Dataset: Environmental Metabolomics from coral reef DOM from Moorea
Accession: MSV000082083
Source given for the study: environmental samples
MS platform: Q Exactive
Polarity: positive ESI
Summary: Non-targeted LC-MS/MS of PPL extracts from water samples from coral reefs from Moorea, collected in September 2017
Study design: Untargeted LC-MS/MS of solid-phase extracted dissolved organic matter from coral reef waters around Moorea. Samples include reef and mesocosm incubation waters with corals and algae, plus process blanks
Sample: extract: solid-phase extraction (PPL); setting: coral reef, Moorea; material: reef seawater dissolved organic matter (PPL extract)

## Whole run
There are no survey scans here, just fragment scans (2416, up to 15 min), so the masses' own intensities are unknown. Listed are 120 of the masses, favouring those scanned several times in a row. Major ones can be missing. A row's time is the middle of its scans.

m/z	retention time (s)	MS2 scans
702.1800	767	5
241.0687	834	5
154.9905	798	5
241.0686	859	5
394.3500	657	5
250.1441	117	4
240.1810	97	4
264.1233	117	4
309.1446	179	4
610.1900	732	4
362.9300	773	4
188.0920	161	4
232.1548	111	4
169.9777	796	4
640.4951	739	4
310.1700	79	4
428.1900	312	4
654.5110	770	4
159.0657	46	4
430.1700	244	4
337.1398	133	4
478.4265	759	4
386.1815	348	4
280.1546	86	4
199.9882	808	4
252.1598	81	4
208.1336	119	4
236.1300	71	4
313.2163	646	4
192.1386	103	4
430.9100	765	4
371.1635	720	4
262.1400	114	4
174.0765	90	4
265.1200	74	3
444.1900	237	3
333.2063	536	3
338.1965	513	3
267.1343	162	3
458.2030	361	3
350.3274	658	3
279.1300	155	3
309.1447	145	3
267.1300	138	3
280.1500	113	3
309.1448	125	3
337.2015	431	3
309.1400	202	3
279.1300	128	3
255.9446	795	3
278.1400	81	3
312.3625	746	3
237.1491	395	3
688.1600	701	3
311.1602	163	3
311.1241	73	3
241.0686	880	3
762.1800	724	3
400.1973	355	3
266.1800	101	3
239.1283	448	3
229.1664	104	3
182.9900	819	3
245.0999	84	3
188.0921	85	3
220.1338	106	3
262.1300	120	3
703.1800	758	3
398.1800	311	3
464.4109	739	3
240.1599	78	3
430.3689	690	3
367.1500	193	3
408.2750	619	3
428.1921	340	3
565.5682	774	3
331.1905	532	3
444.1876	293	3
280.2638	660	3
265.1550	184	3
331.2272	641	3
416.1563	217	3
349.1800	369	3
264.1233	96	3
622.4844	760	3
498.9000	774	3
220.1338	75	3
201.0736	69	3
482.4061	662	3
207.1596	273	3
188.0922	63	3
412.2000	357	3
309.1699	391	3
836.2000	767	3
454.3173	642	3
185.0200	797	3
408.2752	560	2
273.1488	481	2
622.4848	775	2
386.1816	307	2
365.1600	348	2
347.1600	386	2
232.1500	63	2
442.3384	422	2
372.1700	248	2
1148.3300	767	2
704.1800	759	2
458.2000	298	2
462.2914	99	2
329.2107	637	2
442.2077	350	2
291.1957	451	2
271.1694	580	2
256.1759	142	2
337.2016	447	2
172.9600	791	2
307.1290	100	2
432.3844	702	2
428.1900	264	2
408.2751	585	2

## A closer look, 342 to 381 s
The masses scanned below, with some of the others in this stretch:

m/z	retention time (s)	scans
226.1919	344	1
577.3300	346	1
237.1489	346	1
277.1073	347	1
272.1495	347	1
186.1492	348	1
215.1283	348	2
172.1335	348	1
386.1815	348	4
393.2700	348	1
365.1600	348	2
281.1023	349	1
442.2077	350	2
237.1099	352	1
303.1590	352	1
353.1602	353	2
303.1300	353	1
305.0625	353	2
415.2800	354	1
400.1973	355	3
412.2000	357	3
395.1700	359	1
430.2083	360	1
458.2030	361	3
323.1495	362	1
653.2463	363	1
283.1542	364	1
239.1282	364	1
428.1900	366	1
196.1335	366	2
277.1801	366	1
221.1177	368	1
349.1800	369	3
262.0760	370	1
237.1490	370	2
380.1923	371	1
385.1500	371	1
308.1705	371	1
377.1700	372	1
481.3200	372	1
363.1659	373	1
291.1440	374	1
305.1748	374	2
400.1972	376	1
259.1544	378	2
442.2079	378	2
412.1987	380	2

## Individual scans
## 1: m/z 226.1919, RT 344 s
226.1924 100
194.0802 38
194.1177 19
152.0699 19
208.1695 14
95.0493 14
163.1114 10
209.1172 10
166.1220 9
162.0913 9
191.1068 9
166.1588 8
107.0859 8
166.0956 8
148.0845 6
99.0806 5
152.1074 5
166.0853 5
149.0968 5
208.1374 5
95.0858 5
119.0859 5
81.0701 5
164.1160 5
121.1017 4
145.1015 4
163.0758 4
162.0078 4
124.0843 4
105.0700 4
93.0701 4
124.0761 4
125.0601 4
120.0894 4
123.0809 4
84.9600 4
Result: Tentative composition C12H24N3O+. This ion alone may not settle the call.

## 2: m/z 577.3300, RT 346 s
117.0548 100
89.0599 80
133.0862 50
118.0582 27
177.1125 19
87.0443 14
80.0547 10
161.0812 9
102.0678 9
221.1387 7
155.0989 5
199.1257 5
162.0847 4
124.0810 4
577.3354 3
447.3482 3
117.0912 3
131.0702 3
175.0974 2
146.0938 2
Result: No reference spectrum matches. Tentative formulas, best first: C32H50O7P+ 0.26. By mass alone: 133.0862 C6H13O3+, 117.0548 C5H9O3+, 89.0599 C4H9O2+, 87.0443 C4H7O2+.

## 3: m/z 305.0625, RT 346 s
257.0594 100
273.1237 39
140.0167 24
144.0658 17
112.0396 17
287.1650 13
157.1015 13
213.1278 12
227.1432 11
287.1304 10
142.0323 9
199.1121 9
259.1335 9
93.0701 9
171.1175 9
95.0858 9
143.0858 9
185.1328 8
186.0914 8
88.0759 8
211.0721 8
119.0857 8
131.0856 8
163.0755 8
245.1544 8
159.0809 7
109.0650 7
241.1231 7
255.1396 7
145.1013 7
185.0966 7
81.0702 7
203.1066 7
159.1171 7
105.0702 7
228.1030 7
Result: Tentative composition C11H17N2O4S2+. A better scan would help confirm this. Estimated probability 0.89.
Peaks:
- 81.0702: C6H9+
- 88.0759: C4H10NO+
- 93.0701: C7H9+
- 95.0858: C7H11+
- 105.0702: C8H9+
- 109.0650: C7H9O+
- 112.0396: C5H6NO2+
- 119.0857: C9H11+
- 131.0856: C10H11+
- 140.0167: C6H6NOS+
- 142.0323: C6H8NOS+
- 143.0858: C11H11+
- 144.0658: C6H10NO3+
- 145.1013: C11H13+
- 159.0809: C11H11O+
- 163.0755: C10H11O2+
- 211.0721: C9H11N2O4+
- 257.0594: C10H13N2O4S+

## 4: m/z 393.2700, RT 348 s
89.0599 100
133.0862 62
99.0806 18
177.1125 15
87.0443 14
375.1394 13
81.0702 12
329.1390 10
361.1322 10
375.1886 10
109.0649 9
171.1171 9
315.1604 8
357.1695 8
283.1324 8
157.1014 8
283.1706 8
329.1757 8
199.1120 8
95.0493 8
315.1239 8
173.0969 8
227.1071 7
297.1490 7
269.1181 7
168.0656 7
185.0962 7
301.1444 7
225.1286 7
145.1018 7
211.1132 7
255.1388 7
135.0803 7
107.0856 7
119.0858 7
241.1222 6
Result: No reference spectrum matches. No formula scored well. By mass alone: 171.1171 C13H15+, 157.1014 C12H13+, 145.1018 C11H13+, 133.0862 C6H13O3+, 119.0858 C9H11+, 109.0649 C7H9O+, 107.0856 C8H11+, 99.0806 C6H11O+, 95.0493 C6H7O+, 89.0599 C4H9O2+, 87.0443 C4H7O2+, 81.0702 C6H9+.

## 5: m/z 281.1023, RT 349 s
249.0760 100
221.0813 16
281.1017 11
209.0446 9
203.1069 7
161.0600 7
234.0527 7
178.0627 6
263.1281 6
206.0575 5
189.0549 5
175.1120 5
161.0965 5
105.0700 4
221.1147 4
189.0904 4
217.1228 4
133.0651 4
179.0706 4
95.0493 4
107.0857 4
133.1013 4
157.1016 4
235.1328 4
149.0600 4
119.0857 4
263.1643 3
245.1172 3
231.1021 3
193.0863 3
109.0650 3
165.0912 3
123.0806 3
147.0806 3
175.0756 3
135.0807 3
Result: Likely formula C14H16O6 ([M+H]+, ion C14H17O6+). Estimated probability 0.86.
Peaks:
- 105.0700: C8H9+
- 133.0651: C9H9O+
- 161.0600: C10H9O2+
- 161.0965: C11H13O+
- 175.1120: C12H15O+
- 189.0549: C11H9O3+
- 189.0904: C12H13O2+
- 203.1069: C13H15O2+
- 209.0446: C10H9O5+
- 221.0813: C12H13O4+
- 249.0760: C13H13O5+
- 281.1017: precursor

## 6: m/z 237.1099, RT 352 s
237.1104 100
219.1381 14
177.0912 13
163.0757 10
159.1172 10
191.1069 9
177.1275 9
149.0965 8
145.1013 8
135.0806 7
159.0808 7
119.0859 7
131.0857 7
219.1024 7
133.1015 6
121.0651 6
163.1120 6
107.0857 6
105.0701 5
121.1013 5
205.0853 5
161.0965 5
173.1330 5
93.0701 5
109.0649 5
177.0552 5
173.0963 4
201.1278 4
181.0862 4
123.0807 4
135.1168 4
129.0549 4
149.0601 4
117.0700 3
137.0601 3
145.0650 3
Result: Tentative composition C11H18NaO4+. Estimated probability 0.55.
Peaks:
- 93.0701: C7H9+
- 105.0701: C8H9+
- 107.0857: C8H11+
- 109.0649: C7H9O+
- 117.0700: C9H9+
- 119.0859: C9H11+
- 121.0651: C8H9O+
- 121.1013: C9H13+
- 123.0807: C8H11O+
- 129.0549: C6H9O3+
- 131.0857: C10H11+
- 133.1015: C10H13+
- 135.0806: C9H11O+
- 135.1168: C10H15+
- 137.0601: C8H9O2+
- 145.0650: C10H9O+
- 145.1013: C11H13+
- 149.0601: C9H9O2+
- 149.0965: C10H13O+
- 159.0808: C11H11O+
- 161.0965: C11H13O+
- 163.0757: C10H11O2+
- 163.1120: C11H15O+
- 177.0912: C11H13O2+
- 181.0862: C10H13O3+
- 237.1104: precursor

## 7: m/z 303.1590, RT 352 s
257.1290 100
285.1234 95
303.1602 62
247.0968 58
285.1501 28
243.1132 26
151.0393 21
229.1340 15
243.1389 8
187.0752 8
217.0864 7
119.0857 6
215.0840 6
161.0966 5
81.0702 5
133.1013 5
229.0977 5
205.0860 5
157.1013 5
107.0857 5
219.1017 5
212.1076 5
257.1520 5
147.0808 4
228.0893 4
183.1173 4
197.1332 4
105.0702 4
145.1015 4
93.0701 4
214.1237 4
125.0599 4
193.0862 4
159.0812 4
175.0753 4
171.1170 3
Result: The ion is C18H23O4+. Much of the strong signal is not assigned to this ion.

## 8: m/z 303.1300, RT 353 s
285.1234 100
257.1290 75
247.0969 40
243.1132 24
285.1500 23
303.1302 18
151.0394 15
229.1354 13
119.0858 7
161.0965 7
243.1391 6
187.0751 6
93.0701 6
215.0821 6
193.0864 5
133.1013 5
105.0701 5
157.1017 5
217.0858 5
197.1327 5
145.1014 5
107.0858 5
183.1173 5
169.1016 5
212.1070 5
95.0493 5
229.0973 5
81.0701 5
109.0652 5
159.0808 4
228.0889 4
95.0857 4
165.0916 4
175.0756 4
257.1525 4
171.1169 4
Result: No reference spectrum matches. No formula scored well. By mass alone: 145.1014 C11H13+, 133.1013 C10H13+, 119.0858 C9H11+, 105.0701 C8H9+, 93.0701 C7H9+.

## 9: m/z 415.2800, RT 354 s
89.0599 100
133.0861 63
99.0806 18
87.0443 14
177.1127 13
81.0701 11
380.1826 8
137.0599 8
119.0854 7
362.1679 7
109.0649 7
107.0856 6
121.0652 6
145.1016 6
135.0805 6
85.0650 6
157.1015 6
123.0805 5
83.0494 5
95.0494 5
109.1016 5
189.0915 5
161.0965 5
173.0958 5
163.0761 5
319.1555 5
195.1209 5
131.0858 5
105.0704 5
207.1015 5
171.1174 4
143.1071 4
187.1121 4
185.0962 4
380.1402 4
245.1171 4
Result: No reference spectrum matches. Tentative formulas, best first: C21H39N2O6+ 0.18. By mass alone: 157.1015 C12H13+, 145.1016 C11H13+, 135.0805 C9H11O+, 133.0861 C6H13O3+, 123.0805 C8H11O+, 121.0652 C8H9O+, 119.0854 C9H11+, 109.1016 C8H13+, 109.0649 C7H9O+, 107.0856 C8H11+, 99.0806 C6H11O+, 95.0494 C6H7O+, 89.0599 C4H9O2+, 87.0443 C4H7O2+, 85.0650 C5H9O+, 83.0494 C5H7O+, 81.0701 C6H9+.

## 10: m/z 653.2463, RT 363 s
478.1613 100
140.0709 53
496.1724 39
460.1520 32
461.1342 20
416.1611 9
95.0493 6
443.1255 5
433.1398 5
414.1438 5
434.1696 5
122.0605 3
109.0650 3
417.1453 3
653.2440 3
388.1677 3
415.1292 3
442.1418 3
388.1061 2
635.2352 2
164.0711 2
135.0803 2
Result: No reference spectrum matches. No formula scored well. By mass alone: 140.0709 C7H10NO2+, 95.0493 C6H7O+.

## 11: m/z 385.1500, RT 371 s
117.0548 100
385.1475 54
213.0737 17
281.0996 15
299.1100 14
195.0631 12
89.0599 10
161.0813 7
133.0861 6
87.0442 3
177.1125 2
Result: [M+Na]+ of C16H26O9; best candidate, uncertain: CC(O)CC(=O)OC(C)CC(=O)OC(C)CC(=O)OC(C)CC(=O)O. Estimated probability 0.55.
Structure candidates for C16H26O9 [M+Na]+, most likely first:
- CC(O)CC(=O)OC(C)CC(=O)OC(C)CC(=O)OC(C)CC(=O)O, p=55%
- none of these, p=45%
Peaks:
- 89.0599: C4H9O2+
- 117.0548: C5H9O3+
- 133.0861: C6H13O3+
- 161.0813: C7H13O4+
- 195.0631: C8H12NaO4+
- 213.0737: C8H14NaO5+
- 281.0996: C12H18NaO6+
- 299.1100: C12H20NaO7+
- 385.1475: precursor

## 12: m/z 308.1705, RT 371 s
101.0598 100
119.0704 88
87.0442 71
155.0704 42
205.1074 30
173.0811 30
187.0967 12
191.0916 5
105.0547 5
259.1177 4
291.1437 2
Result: [M+NH4]+ of C13H22O7; best candidate, uncertain: COC(=O)CC(C)OC(=O)CC(C)OC(=O)CC(C)O. Estimated probability 0.51. Likely class: Carboxylic acids and derivatives.
Structure candidates for C13H22O7 [M+NH4]+, most likely first:
- COC(=O)CC(C)OC(=O)CC(C)OC(=O)CC(C)O, p=51%
- none of these, p=49%
Peaks:
- 87.0442: C4H7O2+
- 101.0598: C5H9O2+
- 105.0547: C4H9O3+
- 119.0704: C5H11O3+
- 155.0704: C8H11O3+
- 173.0811: C8H13O4+
- 187.0967: C9H15O4+
- 191.0916: C8H15O5+
- 205.1074: C9H17O5+

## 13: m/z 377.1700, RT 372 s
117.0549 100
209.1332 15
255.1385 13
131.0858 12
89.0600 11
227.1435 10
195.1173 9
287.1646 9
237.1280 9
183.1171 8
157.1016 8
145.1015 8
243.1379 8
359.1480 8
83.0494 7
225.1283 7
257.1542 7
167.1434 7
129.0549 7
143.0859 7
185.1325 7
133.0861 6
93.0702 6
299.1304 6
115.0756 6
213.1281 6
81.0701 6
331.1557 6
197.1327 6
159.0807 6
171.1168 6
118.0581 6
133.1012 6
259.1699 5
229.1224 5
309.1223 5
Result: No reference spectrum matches. No formula scored well. By mass alone: 171.1168 C13H15+, 167.1434 C11H19O+, 157.1016 C12H13+, 145.1015 C11H13+, 143.0859 C11H11+, 133.1012 C10H13+, 133.0861 C6H13O3+, 131.0858 C10H11+, 129.0549 C6H9O3+, 117.0549 C5H9O3+, 115.0756 C6H11O2+, 93.0702 C7H9+, 89.0600 C4H9O2+, 83.0494 C5H7O+, 81.0701 C6H9+.

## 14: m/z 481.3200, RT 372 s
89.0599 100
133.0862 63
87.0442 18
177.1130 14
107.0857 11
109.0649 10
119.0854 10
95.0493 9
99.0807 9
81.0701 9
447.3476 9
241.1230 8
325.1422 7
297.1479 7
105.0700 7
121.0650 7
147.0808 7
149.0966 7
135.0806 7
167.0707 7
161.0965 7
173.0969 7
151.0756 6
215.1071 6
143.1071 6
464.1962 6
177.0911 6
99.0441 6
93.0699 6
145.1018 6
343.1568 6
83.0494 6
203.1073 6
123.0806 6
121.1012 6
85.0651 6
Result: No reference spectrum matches. Tentative formulas, best first: C24H49O7S+ 0.13. By mass alone: 149.0966 C10H13O+, 145.1018 C11H13+, 143.1071 C8H15O2+, 135.0806 C9H11O+, 133.0862 C6H13O3+, 123.0806 C8H11O+, 121.1012 C9H13+, 121.0650 C8H9O+, 119.0854 C9H11+, 109.0649 C7H9O+, 107.0857 C8H11+, 105.0700 C8H9+, 99.0807 C6H11O+, 99.0441 C5H7O2+, 95.0493 C6H7O+, 93.0699 C7H9+, 89.0599 C4H9O2+, 87.0442 C4H7O2+, 85.0651 C5H9O+, 83.0494 C5H7O+, 81.0701 C6H9+.

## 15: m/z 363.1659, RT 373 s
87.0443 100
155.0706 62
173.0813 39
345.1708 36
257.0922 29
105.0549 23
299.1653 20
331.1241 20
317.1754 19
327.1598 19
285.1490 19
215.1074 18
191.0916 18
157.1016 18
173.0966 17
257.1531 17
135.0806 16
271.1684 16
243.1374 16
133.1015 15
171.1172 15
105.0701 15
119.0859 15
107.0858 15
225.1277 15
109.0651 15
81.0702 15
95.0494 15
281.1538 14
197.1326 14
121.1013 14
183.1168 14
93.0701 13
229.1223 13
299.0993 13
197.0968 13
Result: Likely formula C16H26O9 ([M+H]+, ion C16H27O9+). Estimated probability 0.92. Likely class: Carboxylic acids and derivatives.
Structure candidates for C16H26O9 [M+H]+, most likely first:
- CC(O)CC(=O)OC(C)CC(=O)OC(C)CC(=O)OC(C)CC(=O)O, p=50%
- none of these, p=50%
Peaks:
- 81.0702: C6H9+
- 87.0443: C4H7O2+
- 93.0701: C7H9+
- 95.0494: C6H7O+
- 105.0549: C4H9O3+
- 105.0701: C8H9+
- 107.0858: C8H11+
- 109.0651: C7H9O+
- 119.0859: C9H11+
- 121.1013: C9H13+
- 133.1015: C10H13+
- 135.0806: C9H11O+
- 155.0706: C8H11O3+
- 157.1016: C12H13+
- 171.1172: C13H15+
- 173.0813: C8H13O4+
- 173.0966: C12H13O+
- 183.1168: C14H15+
- 191.0916: C8H15O5+
- 197.0968: C14H13O+
- 197.1326: C15H17+
- 215.1074: C14H15O2+
- 229.1223: C15H17O2+

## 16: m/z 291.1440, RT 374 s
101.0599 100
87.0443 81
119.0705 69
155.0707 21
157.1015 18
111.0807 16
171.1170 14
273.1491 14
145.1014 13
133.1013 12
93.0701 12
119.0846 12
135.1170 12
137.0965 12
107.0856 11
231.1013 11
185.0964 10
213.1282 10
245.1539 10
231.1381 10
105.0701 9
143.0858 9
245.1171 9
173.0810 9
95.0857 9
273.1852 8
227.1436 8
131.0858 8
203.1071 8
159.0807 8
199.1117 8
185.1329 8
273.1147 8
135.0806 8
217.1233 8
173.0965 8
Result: Comes out with scan 12, and together they fit one molecule, C13H22O7, as [M+NH4]+ there and [M+H]+ here. That would make the ion C13H23O7+.
Peaks:
- 87.0443: C4H7O2+
- 93.0701: C7H9+
- 95.0857: C7H11+
- 101.0599: C5H9O2+
- 105.0701: C8H9+
- 107.0856: C8H11+
- 111.0807: C7H11O+
- 119.0705: C5H11O3+
- 131.0858: C10H11+
- 133.1013: C10H13+
- 135.0806: C9H11O+
- 135.1170: C10H15+
- 137.0965: C9H13O+
- 143.0858: C11H11+
- 145.1014: C11H13+
- 155.0707: C8H11O3+
- 157.1015: C12H13+
- 159.0807: C11H11O+
- 173.0810: C8H13O4+
- 173.0965: C12H13O+

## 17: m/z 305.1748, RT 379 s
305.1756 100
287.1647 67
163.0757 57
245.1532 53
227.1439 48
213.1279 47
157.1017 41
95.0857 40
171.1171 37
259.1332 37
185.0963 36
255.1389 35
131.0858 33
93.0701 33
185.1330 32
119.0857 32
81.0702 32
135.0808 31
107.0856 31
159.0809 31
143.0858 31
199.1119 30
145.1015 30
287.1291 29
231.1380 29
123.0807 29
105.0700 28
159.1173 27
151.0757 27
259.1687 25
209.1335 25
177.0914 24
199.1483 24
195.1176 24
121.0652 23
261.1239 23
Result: The ion is C18H25O4+. Estimated probability 0.99.
Peaks:
- 81.0702: C6H9+
- 93.0701: C7H9+
- 95.0857: C7H11+
- 105.0700: C8H9+
- 107.0856: C8H11+
- 119.0857: C9H11+
- 121.0652: C8H9O+
- 123.0807: C8H11O+
- 131.0858: C10H11+
- 135.0808: C9H11O+
- 143.0858: C11H11+
- 145.1015: C11H13+
- 151.0757: C9H11O2+
- 157.1017: C12H13+
- 159.0809: C11H11O+
- 159.1173: C12H15+
- 163.0757: C10H11O2+
- 171.1171: C13H15+
- 177.0914: C11H13O2+
- 185.0963: C13H13O+
- 185.1330: C14H17+
- 195.1176: C15H15+
- 199.1119: C14H15O+
- 199.1483: C15H19+
- 209.1335: C16H17+
- 213.1279: C15H17O+
- 227.1439: C16H19O+
- 231.1380: C15H19O2+
- 245.1532: C16H21O2+
- 255.1389: C17H19O2+
- 259.1332: C16H19O3+
- 259.1687: C17H23O2+
- 287.1647: C18H23O3+
- 305.1756: precursor

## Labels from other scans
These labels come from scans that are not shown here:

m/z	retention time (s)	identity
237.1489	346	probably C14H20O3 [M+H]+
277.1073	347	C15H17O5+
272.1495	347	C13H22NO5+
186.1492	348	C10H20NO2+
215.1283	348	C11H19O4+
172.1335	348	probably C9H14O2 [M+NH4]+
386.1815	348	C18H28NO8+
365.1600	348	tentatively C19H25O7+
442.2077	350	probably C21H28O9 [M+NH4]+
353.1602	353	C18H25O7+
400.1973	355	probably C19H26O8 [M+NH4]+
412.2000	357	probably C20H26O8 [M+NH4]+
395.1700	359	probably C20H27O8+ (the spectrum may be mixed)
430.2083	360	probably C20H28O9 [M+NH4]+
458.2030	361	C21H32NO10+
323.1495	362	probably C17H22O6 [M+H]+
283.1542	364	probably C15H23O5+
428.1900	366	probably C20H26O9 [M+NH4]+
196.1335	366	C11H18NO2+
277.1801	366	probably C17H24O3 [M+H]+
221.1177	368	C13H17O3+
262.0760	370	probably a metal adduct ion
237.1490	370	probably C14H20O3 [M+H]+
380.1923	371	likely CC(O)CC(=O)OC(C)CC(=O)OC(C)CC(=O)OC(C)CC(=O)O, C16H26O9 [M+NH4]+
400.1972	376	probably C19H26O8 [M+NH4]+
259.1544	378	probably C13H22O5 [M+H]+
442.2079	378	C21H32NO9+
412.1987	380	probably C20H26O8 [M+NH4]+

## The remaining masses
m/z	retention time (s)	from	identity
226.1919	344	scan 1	tentatively C12H24N3O+
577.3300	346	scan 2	unknown
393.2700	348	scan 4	unknown
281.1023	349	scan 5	probably C14H16O6 [M+H]+
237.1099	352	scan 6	tentatively C11H18NaO4+
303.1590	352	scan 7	probably C18H23O4+ (the spectrum may be mixed)
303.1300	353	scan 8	unknown
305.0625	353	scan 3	tentatively C11H17N2O4S2+
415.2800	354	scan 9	unknown
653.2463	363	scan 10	unknown
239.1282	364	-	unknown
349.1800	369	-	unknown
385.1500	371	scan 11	tentatively CC(O)CC(=O)OC(C)CC(=O)OC(C)CC(=O)OC(C)CC(=O)O, C16H26O9 [M+Na]+
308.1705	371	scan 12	tentatively COC(=O)CC(C)OC(=O)CC(C)OC(=O)CC(C)O, C13H22O7 [M+NH4]+
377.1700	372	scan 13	unknown
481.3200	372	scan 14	unknown
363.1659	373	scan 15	probably C16H26O9 [M+H]+
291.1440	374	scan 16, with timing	probably [M+H]+ of the molecule that gives 308.1705 (tentatively COC(=O)CC(C)OC(=O)CC(C)OC(=O)CC(C)O)
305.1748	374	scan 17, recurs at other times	C18H25O4+ (perhaps background, or a peak's tail)

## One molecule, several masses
- At 371 s, 2 masses probably come from one molecule, tentatively COC(=O)CC(C)OC(=O)CC(C)OC(=O)CC(C)O (C13H22O7): 308.1705 [M+NH4]+ and 291.1440 [M+H]+.